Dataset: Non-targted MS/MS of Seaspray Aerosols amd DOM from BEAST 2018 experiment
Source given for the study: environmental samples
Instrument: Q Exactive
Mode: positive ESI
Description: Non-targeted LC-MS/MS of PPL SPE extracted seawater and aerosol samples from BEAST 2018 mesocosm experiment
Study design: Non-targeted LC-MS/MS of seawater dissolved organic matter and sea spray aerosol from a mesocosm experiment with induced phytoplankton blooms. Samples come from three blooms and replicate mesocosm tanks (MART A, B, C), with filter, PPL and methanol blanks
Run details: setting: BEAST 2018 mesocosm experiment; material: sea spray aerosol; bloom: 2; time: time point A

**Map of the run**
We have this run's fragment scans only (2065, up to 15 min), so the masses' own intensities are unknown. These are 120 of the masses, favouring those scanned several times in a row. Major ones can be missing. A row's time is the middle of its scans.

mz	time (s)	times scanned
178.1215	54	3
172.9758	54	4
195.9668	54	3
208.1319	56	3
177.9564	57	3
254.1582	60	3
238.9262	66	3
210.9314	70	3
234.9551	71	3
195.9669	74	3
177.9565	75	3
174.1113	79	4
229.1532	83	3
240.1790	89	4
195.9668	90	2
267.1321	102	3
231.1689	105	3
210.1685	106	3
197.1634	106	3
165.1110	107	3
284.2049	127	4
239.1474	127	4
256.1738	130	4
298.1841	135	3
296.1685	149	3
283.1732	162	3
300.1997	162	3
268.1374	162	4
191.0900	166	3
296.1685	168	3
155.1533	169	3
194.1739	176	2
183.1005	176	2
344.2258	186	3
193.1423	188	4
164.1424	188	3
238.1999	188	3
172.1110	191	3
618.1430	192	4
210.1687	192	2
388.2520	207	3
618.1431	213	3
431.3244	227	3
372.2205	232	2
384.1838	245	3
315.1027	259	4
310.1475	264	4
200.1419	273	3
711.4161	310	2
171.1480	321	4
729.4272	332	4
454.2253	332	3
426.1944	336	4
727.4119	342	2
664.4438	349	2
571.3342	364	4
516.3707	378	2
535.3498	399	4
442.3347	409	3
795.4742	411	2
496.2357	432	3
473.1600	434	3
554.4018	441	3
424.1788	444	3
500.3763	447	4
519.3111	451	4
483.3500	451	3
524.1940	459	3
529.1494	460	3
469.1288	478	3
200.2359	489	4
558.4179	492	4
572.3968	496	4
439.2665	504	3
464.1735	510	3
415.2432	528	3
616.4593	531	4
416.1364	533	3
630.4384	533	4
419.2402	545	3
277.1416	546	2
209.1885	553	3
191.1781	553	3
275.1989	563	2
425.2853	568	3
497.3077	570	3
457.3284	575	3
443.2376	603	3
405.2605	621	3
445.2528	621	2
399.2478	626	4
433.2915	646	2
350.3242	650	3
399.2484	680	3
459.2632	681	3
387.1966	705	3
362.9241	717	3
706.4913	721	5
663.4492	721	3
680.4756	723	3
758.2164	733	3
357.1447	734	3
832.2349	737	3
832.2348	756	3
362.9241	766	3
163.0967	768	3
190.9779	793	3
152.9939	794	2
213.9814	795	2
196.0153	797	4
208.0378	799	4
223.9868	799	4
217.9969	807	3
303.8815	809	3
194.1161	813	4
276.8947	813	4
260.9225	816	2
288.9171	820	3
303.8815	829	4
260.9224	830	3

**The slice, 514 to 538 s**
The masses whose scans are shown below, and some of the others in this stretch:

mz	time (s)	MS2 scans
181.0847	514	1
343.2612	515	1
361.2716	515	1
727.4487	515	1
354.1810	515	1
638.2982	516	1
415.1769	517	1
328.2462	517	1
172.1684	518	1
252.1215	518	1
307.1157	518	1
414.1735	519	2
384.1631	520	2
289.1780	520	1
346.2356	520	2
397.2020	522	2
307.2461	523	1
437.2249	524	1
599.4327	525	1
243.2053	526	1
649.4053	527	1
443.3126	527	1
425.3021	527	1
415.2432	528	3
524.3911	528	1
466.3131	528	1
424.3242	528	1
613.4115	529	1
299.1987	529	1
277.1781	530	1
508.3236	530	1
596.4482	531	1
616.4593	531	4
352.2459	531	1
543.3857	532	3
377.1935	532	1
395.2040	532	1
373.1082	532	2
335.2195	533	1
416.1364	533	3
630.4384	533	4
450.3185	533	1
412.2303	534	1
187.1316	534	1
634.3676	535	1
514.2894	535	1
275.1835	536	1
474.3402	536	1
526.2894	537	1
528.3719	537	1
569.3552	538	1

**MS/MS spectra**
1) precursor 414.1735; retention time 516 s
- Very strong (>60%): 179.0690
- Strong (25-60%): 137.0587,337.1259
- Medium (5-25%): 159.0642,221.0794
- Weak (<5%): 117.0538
Likely formula C19H24O9 ([M+NH4]+, ion C19H28NO9+). Estimated probability 0.99. Class: Glycerolipids.
Fragment ions:
- 337.1259: C17H21O7+ loss of C2H7NO2
- 221.0794: C12H13O4+ loss of C7H15NO5
- 179.0690: C10H11O3+
- 159.0642: C7H11O4+
- 137.0587: C8H9O2+

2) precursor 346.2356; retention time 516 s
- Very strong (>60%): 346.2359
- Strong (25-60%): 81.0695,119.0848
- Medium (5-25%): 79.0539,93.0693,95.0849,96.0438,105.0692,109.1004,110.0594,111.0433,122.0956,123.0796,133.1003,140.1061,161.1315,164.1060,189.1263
Composition C21H32NO3+; not identified further. Estimated probability 1.00.
Fragment ions:
- 346.2359: C21H32NO3+ precursor
- 189.1263: C13H17O+ loss of C8H15NO2
- 164.1060: C10H14NO+ loss of C11H18O2
- 161.1315: C12H17+ loss of C9H15NO3
- 140.1061: C8H14NO+
- 133.1003: C10H13+
- 123.0796: C8H11O+
- 122.0956: C8H12N+
- 119.0848: C9H11+
- 111.0433: C6H7O2+
- 110.0594: C6H8NO+
- 109.1004: C8H13+
- 105.0692: C8H9+
- 96.0438: C5H6NO+
- 95.0849: C7H11+
- 93.0693: C7H9+
- 81.0695: C6H9+
- 79.0539: C6H7+

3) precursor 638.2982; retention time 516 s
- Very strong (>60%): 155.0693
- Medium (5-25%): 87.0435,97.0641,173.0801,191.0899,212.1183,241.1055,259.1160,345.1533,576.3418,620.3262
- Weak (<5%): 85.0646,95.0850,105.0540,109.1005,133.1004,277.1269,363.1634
[M+NH4]+ of C28H44O15, probably CC(O)CC(=O)OC(C)CC(=O)OC(C)CC(=O)OC(C)CC(=O)OC(C)CC(=O)OC(C)CC(=O)OC(C)CC(=O)O. Estimated probability 0.72. Class: Carboxylic acids and derivatives.
Candidates for C28H44O15 [M+NH4]+, with the chance of each:
- CC(O)CC(=O)OC(C)CC(=O)OC(C)CC(=O)OC(C)CC(=O)OC(C)CC(=O)OC(C)CC(=O)OC(C)CC(=O)O: 72%
- other: 28%
Fragment ions:
- 363.1634: C16H27O9+
- 345.1533: C16H25O8+
- 277.1269: C12H21O7+
- 259.1160: C12H19O6+
- 241.1055: C12H17O5+
- 212.1183: C15H16O+•
- 191.0899: C8H15O5+
- 173.0801: C8H13O4+
- 155.0693: C8H11O3+
- 97.0641: C6H9O+
- 87.0435: C4H7O2+

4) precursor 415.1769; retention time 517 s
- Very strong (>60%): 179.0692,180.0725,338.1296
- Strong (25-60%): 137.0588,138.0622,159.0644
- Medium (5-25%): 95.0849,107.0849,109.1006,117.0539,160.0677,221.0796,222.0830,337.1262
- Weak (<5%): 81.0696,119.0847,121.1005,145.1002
Composition C19H28NO9+; not identified further. What was isolated is the M+1 isotope of that ion.

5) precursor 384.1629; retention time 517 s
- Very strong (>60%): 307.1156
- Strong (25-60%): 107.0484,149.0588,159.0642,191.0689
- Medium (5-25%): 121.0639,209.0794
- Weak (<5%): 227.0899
Likely formula C18H22O8 ([M+NH4]+, ion C18H26NO8+). Estimated probability 0.99.
Fragment ions:
- 307.1156: C16H19O6+ loss of C2H7NO2
- 227.0899: C11H15O5+ loss of C7H11NO3
- 209.0794: C11H13O4+ loss of C7H13NO4
- 191.0689: C11H11O3+ loss of C7H15NO5
- 159.0642: C7H11O4+
- 149.0588: C9H9O2+
- 121.0639: C8H9O+
- 107.0484: C7H7O+

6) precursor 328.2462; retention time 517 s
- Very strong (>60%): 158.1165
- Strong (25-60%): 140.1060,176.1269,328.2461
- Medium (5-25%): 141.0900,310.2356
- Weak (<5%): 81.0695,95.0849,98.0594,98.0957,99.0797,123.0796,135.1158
C18H33NO4, [M+H]+: C1C(=O)OC(C)CCCCCCCC(=O)NC(CC(C)C)C1O or an isomer (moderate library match).
Fragment ions:
- 328.2461: C18H34NO4+ precursor
- 310.2356: C18H32NO3+ loss of H2O
- 176.1269: C8H18NO3+ loss of C10H16O
- 158.1165: C8H16NO2+ loss of C10H18O2
- 140.1060: C8H14NO+ loss of C10H20O3
- 135.1158: C10H15+ loss of C8H19NO4
- 123.0796: C8H11O+

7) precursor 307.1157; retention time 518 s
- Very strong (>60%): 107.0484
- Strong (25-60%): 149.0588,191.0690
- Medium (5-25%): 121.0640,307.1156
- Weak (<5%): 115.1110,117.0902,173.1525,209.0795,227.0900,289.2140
Ion formula probably C16H19O6+. Estimated probability 0.79.
Fragment ions:
- 307.1156: C16H19O6+ precursor
- 209.0795: C11H13O4+ loss of C5H6O2
- 191.0690: C11H11O3+ loss of C5H8O3
- 149.0588: C9H9O2+ loss of C7H10O4
- 121.0640: C8H9O+ loss of C8H10O5
- 107.0484: C7H7O+

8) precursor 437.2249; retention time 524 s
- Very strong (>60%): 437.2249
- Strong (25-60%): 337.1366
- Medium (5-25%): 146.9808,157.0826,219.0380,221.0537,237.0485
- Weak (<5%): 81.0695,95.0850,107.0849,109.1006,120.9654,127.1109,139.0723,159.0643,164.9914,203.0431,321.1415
Likely formula C18H39O8P ([M+Na]+, ion C18H39NaO8P+). Estimated probability 0.97. Class: Organic phosphoric acids and derivatives.
Candidates for C18H39O8P [M+Na]+, with the chance of each:
- bis(2-butoxyethyl) 2-(3-hydroxybutoxy)ethyl phosphate, CCCCOCCOP(=O)(OCCOCCCC)OCCOCCC(C)O: 10%
- bis(2-butoxyethyl) 2-(4-hydroxybutoxy)ethyl phosphate, CCCCOCCOP(=O)(OCCOCCCC)OCCOCCCCO: 9%
- other: 81%
Fragment ions:
- 437.2249: C18H39NaO8P+ precursor
- 337.1366: C12H27NaO7P+ loss of C6H12O
- 321.1415: C12H27NaO6P+ loss of C6H12O2
- 237.0485: C6H15NaO6P+
- 221.0537: C6H15NaO5P+
- 219.0380: C6H13NaO5P+
- 203.0431: C6H13NaO4P+
- 164.9914: C2H7NaO5P+
- 159.0643: C7H11O4+
- 157.0826: C6H14NaO3+
- 146.9808: C2H5NaO4P+
- 139.0723: C6H12NaO2+
- 127.1109: C8H15O+
- 109.1006: C8H13+
- 107.0849: C8H11+
- 95.0850: C7H11+
- 81.0695: C6H9+

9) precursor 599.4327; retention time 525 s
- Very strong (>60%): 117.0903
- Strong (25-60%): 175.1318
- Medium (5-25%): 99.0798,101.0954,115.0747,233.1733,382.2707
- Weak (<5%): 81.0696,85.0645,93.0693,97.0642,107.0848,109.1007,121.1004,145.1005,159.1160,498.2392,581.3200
[M+H]+ of C30H62O11: PPG (10), CC(O)COC(C)COC(C)COC(C)COC(C)COC(C)COC(C)COC(C)COC(C)COC(C)CO, or an isomer much like it. Estimated probability 0.93. Class: Organooxygen compounds.
Candidates for C30H62O11 [M+H]+, with the chance of each:
- PPG (10), CC(O)COC(C)COC(C)COC(C)COC(C)COC(C)COC(C)COC(C)COC(C)COC(C)CO: 49%
- CC(O)COC(C)COC(C)COC(C)COC(C)COCC(C)OCC(C)OCC(C)OCC(C)OCC(C)O: 9%
- other: 42%
Fragment ions:
- 233.1733: C12H25O4+
- 175.1318: C9H19O3+
- 117.0903: C6H13O2+
- 115.0747: C6H11O2+
- 101.0954: C6H13O+
- 99.0798: C6H11O+
- 97.0642: C6H9O+

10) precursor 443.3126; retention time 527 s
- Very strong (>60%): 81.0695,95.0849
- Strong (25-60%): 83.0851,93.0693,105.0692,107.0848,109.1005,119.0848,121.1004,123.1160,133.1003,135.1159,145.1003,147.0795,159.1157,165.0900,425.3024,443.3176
Composition C28H43O4+; not identified further. Estimated probability 1.00.
Fragment ions:
- 443.3176: C28H43O4+ precursor
- 425.3024: C28H41O3+ loss of H2O
- 165.0900: C10H13O2+
- 159.1157: C12H15+
- 147.0795: C10H11O+
- 145.1003: C11H13+
- 135.1159: C10H15+
- 133.1003: C10H13+
- 123.1160: C9H15+
- 121.1004: C9H13+
- 119.0848: C9H11+
- 109.1005: C8H13+
- 107.0848: C8H11+
- 105.0692: C8H9+
- 95.0849: C7H11+
- 93.0693: C7H9+
- 83.0851: C6H11+
- 81.0695: C6H9+

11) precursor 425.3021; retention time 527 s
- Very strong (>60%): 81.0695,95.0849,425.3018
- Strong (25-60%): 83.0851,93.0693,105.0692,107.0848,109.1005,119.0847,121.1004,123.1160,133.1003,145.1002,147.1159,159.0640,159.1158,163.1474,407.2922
Composition C28H41O3+; not identified further. Estimated probability 1.00.
Fragment ions:
- 425.3018: C28H41O3+ precursor
- 407.2922: C28H39O2+ loss of H2O
- 163.1474: C12H19+
- 159.1158: C12H15+
- 147.1159: C11H15+
- 145.1002: C11H13+
- 133.1003: C10H13+
- 123.1160: C9H15+
- 121.1004: C9H13+
- 119.0847: C9H11+
- 109.1005: C8H13+
- 107.0848: C8H11+
- 105.0692: C8H9+
- 95.0849: C7H11+
- 93.0693: C7H9+
- 83.0851: C6H11+
- 81.0695: C6H9+

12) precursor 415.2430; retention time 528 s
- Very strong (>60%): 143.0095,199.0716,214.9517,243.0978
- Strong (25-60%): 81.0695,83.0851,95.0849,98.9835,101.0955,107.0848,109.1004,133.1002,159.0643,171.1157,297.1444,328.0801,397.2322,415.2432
Elutes with scan 8, and the two masses fit one molecule, C18H39O8P, as [M+Na]+ there and [M+H]+ here. [M+H]+ of C18H39O8P; best candidate, uncertain: bis(2-butoxyethyl) 2-(3-hydroxybutoxy)ethyl phosphate, CCCCOCCOP(=O)(OCCOCCCC)OCCOCCC(C)O. Estimated probability 0.54. Class: Organic phosphoric acids and derivatives.
Candidates for C18H39O8P [M+H]+, with the chance of each:
- bis(2-butoxyethyl) 2-(3-hydroxybutoxy)ethyl phosphate, CCCCOCCOP(=O)(OCCOCCCC)OCCOCCC(C)O: 54%
- bis(2-butoxyethyl) 2-(4-hydroxybutoxy)ethyl phosphate, CCCCOCCOP(=O)(OCCOCCCC)OCCOCCCCO: 10%
- bis(2-butoxyethyl) 2-(1-hydroxybutoxy)ethyl phosphate, CCCCOCCOP(=O)(OCCOCCCC)OCCOC(O)CCC: 5%
- bis(2-butoxyethyl) 2-(2-hydroxybutoxy)ethyl phosphate, CCCCOCCOP(=O)(OCCOCCCC)OCCOCC(O)CC (in silico): 4%
- other: 27%
Fragment ions:
- 415.2432: C18H40O8P+ precursor
- 397.2322: C18H38O7P+ loss of H2O
- 297.1444: C12H26O6P+ loss of C6H14O2
- 243.0978: C8H20O6P+ loss of C10H20O2
- 199.0716: C6H16O5P+
- 171.1157: C13H15+
- 159.0643: C7H11O4+
- 143.0095: C2H8O5P+
- 133.1002: C10H13+
- 109.1004: C8H13+
- 107.0848: C8H11+
- 101.0955: C6H13O+
- 98.9835: H4O4P+
- 95.0849: C7H11+
- 83.0851: C6H11+
- 81.0695: C6H9+

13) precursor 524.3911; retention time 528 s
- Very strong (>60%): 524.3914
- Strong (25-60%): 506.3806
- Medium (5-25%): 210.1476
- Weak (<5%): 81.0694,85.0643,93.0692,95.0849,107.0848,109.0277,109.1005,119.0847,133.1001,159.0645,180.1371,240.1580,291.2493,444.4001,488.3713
Composition C30H54NO6+; not identified further. Estimated probability 0.99.
Fragment ions:
- 524.3914: C30H54NO6+ precursor
- 506.3806: C30H52NO5+ loss of H2O
- 488.3713: C30H50NO4+ loss of 2 H2O
- 240.1580: C13H22NO3+
- 210.1476: C12H20NO2+
- 180.1371: C11H18NO+
- 159.0645: C7H11O4+
- 133.1001: C10H13+
- 119.0847: C9H11+
- 109.1005: C8H13+
- 109.0277: C6H5O2+
- 107.0848: C8H11+
- 95.0849: C7H11+
- 93.0692: C7H9+
- 85.0643: C5H9O+
- 81.0694: C6H9+

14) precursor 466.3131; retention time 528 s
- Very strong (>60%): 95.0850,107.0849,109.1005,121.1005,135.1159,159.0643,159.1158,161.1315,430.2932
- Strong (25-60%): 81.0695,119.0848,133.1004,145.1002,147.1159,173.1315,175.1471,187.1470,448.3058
Composition C26H44NO6+; not identified further. Estimated probability 1.00.
Fragment ions:
- 430.2932: C26H40NO4+ loss of 2 H2O
- 187.1470: C14H19+
- 175.1471: C13H19+
- 173.1315: C13H17+
- 161.1315: C12H17+
- 159.1158: C12H15+
- 159.0643: C7H11O4+
- 147.1159: C11H15+
- 145.1002: C11H13+
- 135.1159: C10H15+
- 133.1004: C10H13+
- 121.1005: C9H13+
- 119.0848: C9H11+
- 109.1005: C8H13+
- 107.0849: C8H11+
- 95.0850: C7H11+
- 81.0695: C6H9+

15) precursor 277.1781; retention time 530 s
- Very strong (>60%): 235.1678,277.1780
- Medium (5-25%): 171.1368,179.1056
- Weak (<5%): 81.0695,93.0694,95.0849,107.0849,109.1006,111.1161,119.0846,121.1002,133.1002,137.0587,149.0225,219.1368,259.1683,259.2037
Composition C17H25O3+; not identified further. Estimated probability 0.99.
Fragment ions:
- 277.1780: C17H25O3+ precursor
- 235.1678: C15H23O2+ loss of C2H2O
- 179.1056: C11H15O2+ loss of C6H10O
- 171.1368: C10H19O2+ loss of C7H6O
- 149.0225: C8H5O3+ loss of C9H20

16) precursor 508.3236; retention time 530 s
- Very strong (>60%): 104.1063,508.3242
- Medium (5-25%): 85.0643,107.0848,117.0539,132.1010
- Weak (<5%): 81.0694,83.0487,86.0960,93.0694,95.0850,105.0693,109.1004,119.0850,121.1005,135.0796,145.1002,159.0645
Composition C28H46NO7+; not identified further. Estimated probability 0.93.
Fragment ions:
- 508.3242: C28H46NO7+ precursor
- 159.0645: C7H11O4+
- 132.1010: C6H14NO2+
- 117.0539: C5H9O3+
- 109.1004: C8H13+
- 107.0848: C8H11+
- 104.1063: C5H14NO+
- 95.0850: C7H11+
- 86.0960: C5H12N+
- 85.0643: C5H9O+
- 81.0694: C6H9+

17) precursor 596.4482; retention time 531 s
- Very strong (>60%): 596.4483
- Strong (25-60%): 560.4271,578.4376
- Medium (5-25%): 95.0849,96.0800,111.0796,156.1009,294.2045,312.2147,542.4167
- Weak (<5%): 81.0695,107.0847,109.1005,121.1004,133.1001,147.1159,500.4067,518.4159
Composition C34H62NO7+; not identified further. Estimated probability 0.99.
Fragment ions:
- 596.4483: C34H62NO7+ precursor
- 578.4376: C34H60NO6+ loss of H2O
- 560.4271: C34H58NO5+ loss of 2 H2O
- 542.4167: C34H56NO4+ loss of 3 H2O
- 518.4159: C32H56NO4+ loss of C2H6O3
- 500.4067: C32H54NO3+
- 312.2147: C17H30NO4+
- 294.2045: C17H28NO3+
- 156.1009: C8H14NO2+
- 147.1159: C11H15+
- 133.1001: C10H13+
- 121.1004: C9H13+
- 111.0796: C7H11O+
- 109.1005: C8H13+
- 107.0847: C8H11+
- 96.0800: C6H10N+
- 95.0849: C7H11+
- 81.0695: C6H9+

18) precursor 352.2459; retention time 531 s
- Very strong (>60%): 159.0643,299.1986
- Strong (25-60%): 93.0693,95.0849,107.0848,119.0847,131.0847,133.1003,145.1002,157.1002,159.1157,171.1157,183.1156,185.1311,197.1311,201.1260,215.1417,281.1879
Likely formula C20H30O4 ([M+NH4]+, ion C20H34NO4+). Estimated probability 0.99.
Fragment ions:
- 299.1986: C20H27O2+ loss of 2 H2O + NH3
- 281.1879: C20H25O+
- 185.1311: C14H17+
- 183.1156: C14H15+
- 171.1157: C13H15+
- 159.1157: C12H15+ loss of C8H19NO4
- 159.0643: C7H11O4+ loss of C13H23N
- 157.1002: C12H13+
- 145.1002: C11H13+
- 133.1003: C10H13+
- 131.0847: C10H11+
- 119.0847: C9H11+
- 107.0848: C8H11+
- 95.0849: C7H11+
- 93.0693: C7H9+

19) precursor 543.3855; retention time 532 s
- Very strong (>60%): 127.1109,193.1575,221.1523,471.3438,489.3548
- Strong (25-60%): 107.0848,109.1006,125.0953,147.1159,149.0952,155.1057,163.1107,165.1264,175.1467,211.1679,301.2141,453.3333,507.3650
Likely formula C30H54O8 ([M+H]+, ion C30H55O8+). Estimated probability 0.93. Class: Prenol lipids.
Fragment ions:
- 507.3650: C30H51O6+ loss of 2 H2O
- 489.3548: C30H49O5+ loss of 3 H2O
- 471.3438: C30H47O4+
- 453.3333: C30H45O3+
- 221.1523: C14H21O2+
- 211.1679: C13H23O2+
- 193.1575: C13H21O+
- 175.1467: C13H19+
- 165.1264: C11H17O+
- 163.1107: C11H15O+
- 155.1057: C9H15O2+
- 149.0952: C10H13O+
- 147.1159: C11H15+
- 127.1109: C8H15O+
- 125.0953: C8H13O+
- 109.1006: C8H13+
- 107.0848: C8H11+

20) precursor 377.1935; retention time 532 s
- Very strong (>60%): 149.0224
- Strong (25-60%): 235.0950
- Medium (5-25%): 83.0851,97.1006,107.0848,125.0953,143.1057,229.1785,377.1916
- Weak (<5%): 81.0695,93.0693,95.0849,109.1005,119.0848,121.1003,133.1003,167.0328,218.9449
Composition C21H29O6+; not identified further. Estimated probability 0.93.
Fragment ions:
- 377.1916: C21H29O6+ precursor
- 235.0950: C13H15O4+ loss of C8H14O2
- 229.1785: C13H25O3+ loss of C8H4O3
- 149.0224: C8H5O3+
- 143.1057: C8H15O2+
- 125.0953: C8H13O+
- 107.0848: C8H11+
- 97.1006: C7H13+
- 83.0851: C6H11+

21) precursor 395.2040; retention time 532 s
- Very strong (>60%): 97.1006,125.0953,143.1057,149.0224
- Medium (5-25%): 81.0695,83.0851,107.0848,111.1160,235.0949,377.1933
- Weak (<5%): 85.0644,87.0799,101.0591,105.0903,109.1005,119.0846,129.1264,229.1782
Likely formula C21H30O7 ([M+H]+, ion C21H31O7+). Estimated probability 0.96.
Fragment ions:
- 377.1933: C21H29O6+ loss of H2O
- 235.0949: C13H15O4+ loss of C8H16O3
- 149.0224: C8H5O3+
- 143.1057: C8H15O2+
- 129.1264: C8H17O+
- 125.0953: C8H13O+
- 111.1160: C8H15+
- 109.1005: C8H13+
- 107.0848: C8H11+
- 101.0591: C5H9O2+
- 97.1006: C7H13+
- 87.0799: C5H11O+
- 83.0851: C6H11+
- 81.0695: C6H9+

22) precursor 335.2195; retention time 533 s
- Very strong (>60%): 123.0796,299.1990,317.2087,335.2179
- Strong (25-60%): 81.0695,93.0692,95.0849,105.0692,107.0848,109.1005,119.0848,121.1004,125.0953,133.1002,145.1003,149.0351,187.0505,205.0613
Appears at about the same time as scan 18, and the two masses fit one molecule, C20H30O4, as [M+NH4]+ there and [M+H]+ here. The ion is then C20H31O4+.
Fragment ions:
- 335.2179: C20H31O4+ precursor
- 317.2087: C20H29O3+ loss of H2O
- 299.1990: C20H27O2+ loss of 2 H2O
- 145.1003: C11H13+ loss of C9H18O4
- 133.1002: C10H13+
- 125.0953: C8H13O+
- 123.0796: C8H11O+
- 121.1004: C9H13+
- 119.0848: C9H11+
- 109.1005: C8H13+
- 107.0848: C8H11+
- 105.0692: C8H9+
- 95.0849: C7H11+
- 93.0692: C7H9+
- 81.0695: C6H9+

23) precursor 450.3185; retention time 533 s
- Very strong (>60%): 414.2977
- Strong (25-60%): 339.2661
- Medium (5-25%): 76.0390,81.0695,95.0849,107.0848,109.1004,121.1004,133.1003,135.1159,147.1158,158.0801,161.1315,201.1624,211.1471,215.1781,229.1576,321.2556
[M+H]+ of C26H43NO5: Glycoursodeoxycholic acid, CC(CCC(=O)NCC(=O)O)C1CCC2C3C(O)CC4CC(O)CCC4(C)C3CCC12C, or an isomer much like it. Estimated probability 0.97. Class: Steroids and steroid derivatives.
Fragment ions:
- 414.2977: C26H40NO3+ loss of 2 H2O
- 339.2661: C24H35O+
- 321.2556: C24H33+
- 229.1576: C16H21O+
- 215.1781: C16H23+
- 211.1471: C16H19+
- 201.1624: C15H21+
- 161.1315: C12H17+
- 158.0801: C7H12NO3+
- 147.1158: C11H15+
- 135.1159: C10H15+
- 133.1003: C10H13+
- 121.1004: C9H13+
- 109.1004: C8H13+
- 107.0848: C8H11+
- 95.0849: C7H11+
- 81.0695: C6H9+
- 76.0390: C2H6NO2+

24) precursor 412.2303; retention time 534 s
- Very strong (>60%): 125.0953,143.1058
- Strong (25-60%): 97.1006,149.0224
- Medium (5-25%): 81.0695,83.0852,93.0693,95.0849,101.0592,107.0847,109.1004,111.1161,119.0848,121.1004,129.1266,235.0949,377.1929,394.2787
Appears at about the same time as scan 21, and the two masses fit one molecule, C21H30O7, as [M+H]+ there and [M+NH4]+ here. That would make the ion C21H34NO7+.
Fragment ions:
- 377.1929: C21H29O6+ loss of H2O + NH3
- 235.0949: C13H15O4+ loss of C8H19NO3
- 149.0224: C8H5O3+
- 143.1058: C8H15O2+
- 129.1266: C8H17O+
- 125.0953: C8H13O+
- 121.1004: C9H13+
- 119.0848: C9H11+
- 111.1161: C8H15+
- 109.1004: C8H13+
- 107.0847: C8H11+
- 101.0592: C5H9O2+
- 97.1006: C7H13+
- 95.0849: C7H11+
- 93.0693: C7H9+
- 83.0852: C6H11+
- 81.0695: C6H9+

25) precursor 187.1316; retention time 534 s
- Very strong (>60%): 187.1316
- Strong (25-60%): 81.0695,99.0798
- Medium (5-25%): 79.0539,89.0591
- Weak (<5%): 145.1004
Composition C10H19O3+; not identified further. Estimated probability 0.99.
Fragment ions:
- 187.1316: C10H19O3+ precursor
- 99.0798: C6H11O+ loss of C4H8O2
- 89.0591: C4H9O2+ loss of C6H10O
- 81.0695: C6H9+ loss of C4H10O3
- 79.0539: C6H7+

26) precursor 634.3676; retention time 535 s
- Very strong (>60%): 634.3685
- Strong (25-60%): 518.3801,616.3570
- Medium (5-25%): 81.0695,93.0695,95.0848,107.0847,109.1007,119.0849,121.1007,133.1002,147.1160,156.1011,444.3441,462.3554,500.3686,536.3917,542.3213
Losses from the precursor: H2O to 616.3570, H3PO4 to 536.3917. Small ions: 156.1011 C8H14NO2+, 147.1160 C11H15+, 133.1002 C10H13+, 121.1007 C9H13+, 119.0849 C9H11+, 109.1007 C8H13+, 107.0847 C8H11+, 95.0848 C7H11+, 93.0695 C7H9+, 81.0695 C6H9+. Candidate ion formulas, none certain: C33H57KNO8+ 0.42. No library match.

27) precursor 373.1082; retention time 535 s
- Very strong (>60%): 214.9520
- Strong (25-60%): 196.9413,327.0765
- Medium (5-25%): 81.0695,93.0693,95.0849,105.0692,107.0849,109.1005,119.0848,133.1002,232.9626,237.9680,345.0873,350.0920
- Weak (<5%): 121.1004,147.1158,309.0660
Small ions: 133.1002 C10H13+, 119.0848 C9H11+, 109.1005 C8H13+, 107.0849 C8H11+, 105.0692 C8H9+, 95.0849 C7H11+, 93.0693 C7H9+, 81.0695 C6H9+. Formula: undetermined. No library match.

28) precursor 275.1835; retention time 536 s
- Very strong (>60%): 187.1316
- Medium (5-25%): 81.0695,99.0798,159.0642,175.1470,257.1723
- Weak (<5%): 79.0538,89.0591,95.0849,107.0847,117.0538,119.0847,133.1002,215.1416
Likely formula C14H26O5 ([M+H]+, ion C14H27O5+). Estimated probability 0.97.
Candidates for C14H26O5 [M+H]+, with the chance of each:
- CCC(CO)(COC(=O)C(C)C)COC(=O)C(C)C: 36%
- [2-(butanoyloxymethyl)-2-(hydroxymethyl)butyl] butanoate, CCCC(=O)OCC(CC)(CO)COC(=O)CCC: 17%
- other: 47%
Fragment ions:
- 257.1723: C14H25O4+ loss of H2O
- 187.1316: C10H19O3+ loss of C4H8O2
- 175.1470: C13H19+
- 159.0642: C7H11O4+ loss of C7H16O
- 99.0798: C6H11O+ loss of C8H16O4
- 81.0695: C6H9+ loss of C8H18O5

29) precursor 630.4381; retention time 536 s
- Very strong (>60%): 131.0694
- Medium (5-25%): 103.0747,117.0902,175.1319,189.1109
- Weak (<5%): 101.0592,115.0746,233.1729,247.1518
Likely formula C30H60O12 ([M+NH4]+, ion C30H64NO12+). Estimated probability 0.96.
Candidates for C30H60O12 [M+NH4]+, with the chance of each:
- CC(O)COC(C)COC(C)COC(C)COC(C)COC(C)COC(C)COC(C)COC(C)COC(C)C(=O)O (in silico): 9%
- CC(O)COC(C)COC(C)COC(C)COC(C)COC(C)COC(C)COC(C)COC(C)COCCC(=O)O: 6%
- other: 85%
Fragment ions:
- 189.1109: C9H17O4+
- 175.1319: C9H19O3+
- 131.0694: C6H11O3+
- 117.0902: C6H13O2+
- 103.0747: C5H11O2+
- 101.0592: C5H9O2+

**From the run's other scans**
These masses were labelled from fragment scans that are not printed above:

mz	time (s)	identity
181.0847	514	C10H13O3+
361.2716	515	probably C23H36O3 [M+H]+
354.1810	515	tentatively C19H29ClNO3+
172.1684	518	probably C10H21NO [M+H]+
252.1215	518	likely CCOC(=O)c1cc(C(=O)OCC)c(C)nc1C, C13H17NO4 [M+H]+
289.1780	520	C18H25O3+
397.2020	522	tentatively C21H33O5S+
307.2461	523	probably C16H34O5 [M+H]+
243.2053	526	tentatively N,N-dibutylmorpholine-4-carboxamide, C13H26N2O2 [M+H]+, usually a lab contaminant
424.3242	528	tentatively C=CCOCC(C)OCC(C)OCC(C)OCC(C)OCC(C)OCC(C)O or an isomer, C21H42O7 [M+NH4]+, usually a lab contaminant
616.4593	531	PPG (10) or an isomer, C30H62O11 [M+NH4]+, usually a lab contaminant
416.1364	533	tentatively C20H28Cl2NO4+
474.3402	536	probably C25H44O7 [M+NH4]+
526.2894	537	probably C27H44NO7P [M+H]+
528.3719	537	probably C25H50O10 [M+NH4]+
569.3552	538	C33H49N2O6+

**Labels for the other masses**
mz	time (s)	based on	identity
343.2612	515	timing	probably [M+H-H2O]+ of the molecule that gives 361.2716 (C23H36O3)
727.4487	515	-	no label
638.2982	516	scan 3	likely CC(O)CC(=O)OC(C)CC(=O)OC(C)CC(=O)OC(C)CC(=O)OC(C)CC(=O)OC(C)CC(=O)OC(C)CC(=O)O, C28H44O15 [M+NH4]+, usually a lab contaminant
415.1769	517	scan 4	perhaps an isotope peak of C19H28NO9+
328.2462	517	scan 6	tentatively CC(C)CC1NC(=O)CCCCCCCC(C)OC(=O)CC1O or an isomer, C18H33NO4 [M+H]+
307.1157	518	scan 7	tentatively C16H19O6+
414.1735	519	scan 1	probably C19H24O9 [M+NH4]+
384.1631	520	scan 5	probably C18H22O8 [M+NH4]+
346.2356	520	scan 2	C21H32NO3+
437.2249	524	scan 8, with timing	probably [M+Na]+ of the molecule that gives 415.2432 (C18H39O8P), usually a lab contaminant
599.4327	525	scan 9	PPG (10) or an isomer, C30H62O11 [M+H]+, usually a lab contaminant
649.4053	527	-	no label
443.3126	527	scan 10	C28H43O4+
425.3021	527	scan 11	C28H41O3+
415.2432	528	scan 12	tentatively bis(2-butoxyethyl) 2-(3-hydroxybutoxy)ethyl phosphate, C18H39O8P [M+H]+, usually a lab contaminant
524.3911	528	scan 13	C30H54NO6+
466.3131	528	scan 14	C26H44NO6+
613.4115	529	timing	probably [M+H]+ of the molecule that gives 630.4384 (C30H60O12)
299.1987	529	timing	probably [M+H-2H2O]+ of the molecule that gives 352.2459 (C20H30O4)
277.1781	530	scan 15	C17H25O3+
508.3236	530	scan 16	C28H46NO7+
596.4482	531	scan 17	C34H62NO7+
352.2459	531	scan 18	probably C20H30O4 [M+NH4]+
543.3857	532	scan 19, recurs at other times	probably C30H54O8 [M+H]+ (perhaps background, or a peak's tail)
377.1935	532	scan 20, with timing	probably [M+H-H2O]+ of the molecule that gives 395.2040 (C21H30O7)
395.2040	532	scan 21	probably C21H30O7 [M+H]+
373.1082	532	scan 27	no label
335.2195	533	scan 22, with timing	probably [M+H]+ of the molecule that gives 352.2459 (C20H30O4)
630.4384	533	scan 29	probably C30H60O12 [M+NH4]+
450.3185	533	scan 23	Glycoursodeoxycholic acid or an isomer, C26H43NO5 [M+H]+
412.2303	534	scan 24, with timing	probably [M+NH4]+ of the molecule that gives 395.2040 (C21H30O7)
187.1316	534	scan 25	C10H19O3+
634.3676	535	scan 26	no label
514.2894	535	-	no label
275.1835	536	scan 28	probably C14H26O5 [M+H]+

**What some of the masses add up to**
- At 515 s, 2 masses probably come from one molecule, C23H36O3: 361.2716 [M+H]+ and 343.2612 [M+H-H2O]+.
- At 528 s, 2 masses probably come from one molecule, tentatively bis(2-butoxyethyl) 2-(3-hydroxybutoxy)ethyl phosphate (C18H39O8P), usually a lab contaminant: 415.2432 [M+H]+ and 437.2249 [M+Na]+.
- At 531 s, 3 masses probably come from one molecule, C20H30O4: 352.2459 [M+NH4]+, 335.2195 [M+H]+ and 299.1987 [M+H-2H2O]+.
- At 532 s, 3 masses probably come from one molecule, C21H30O7: 395.2040 [M+H]+, 412.2303 [M+NH4]+ and 377.1935 [M+H-H2O]+.
- At 533 s, 2 masses probably come from one molecule, C30H60O12: 630.4384 [M+NH4]+ and 613.4115 [M+H]+.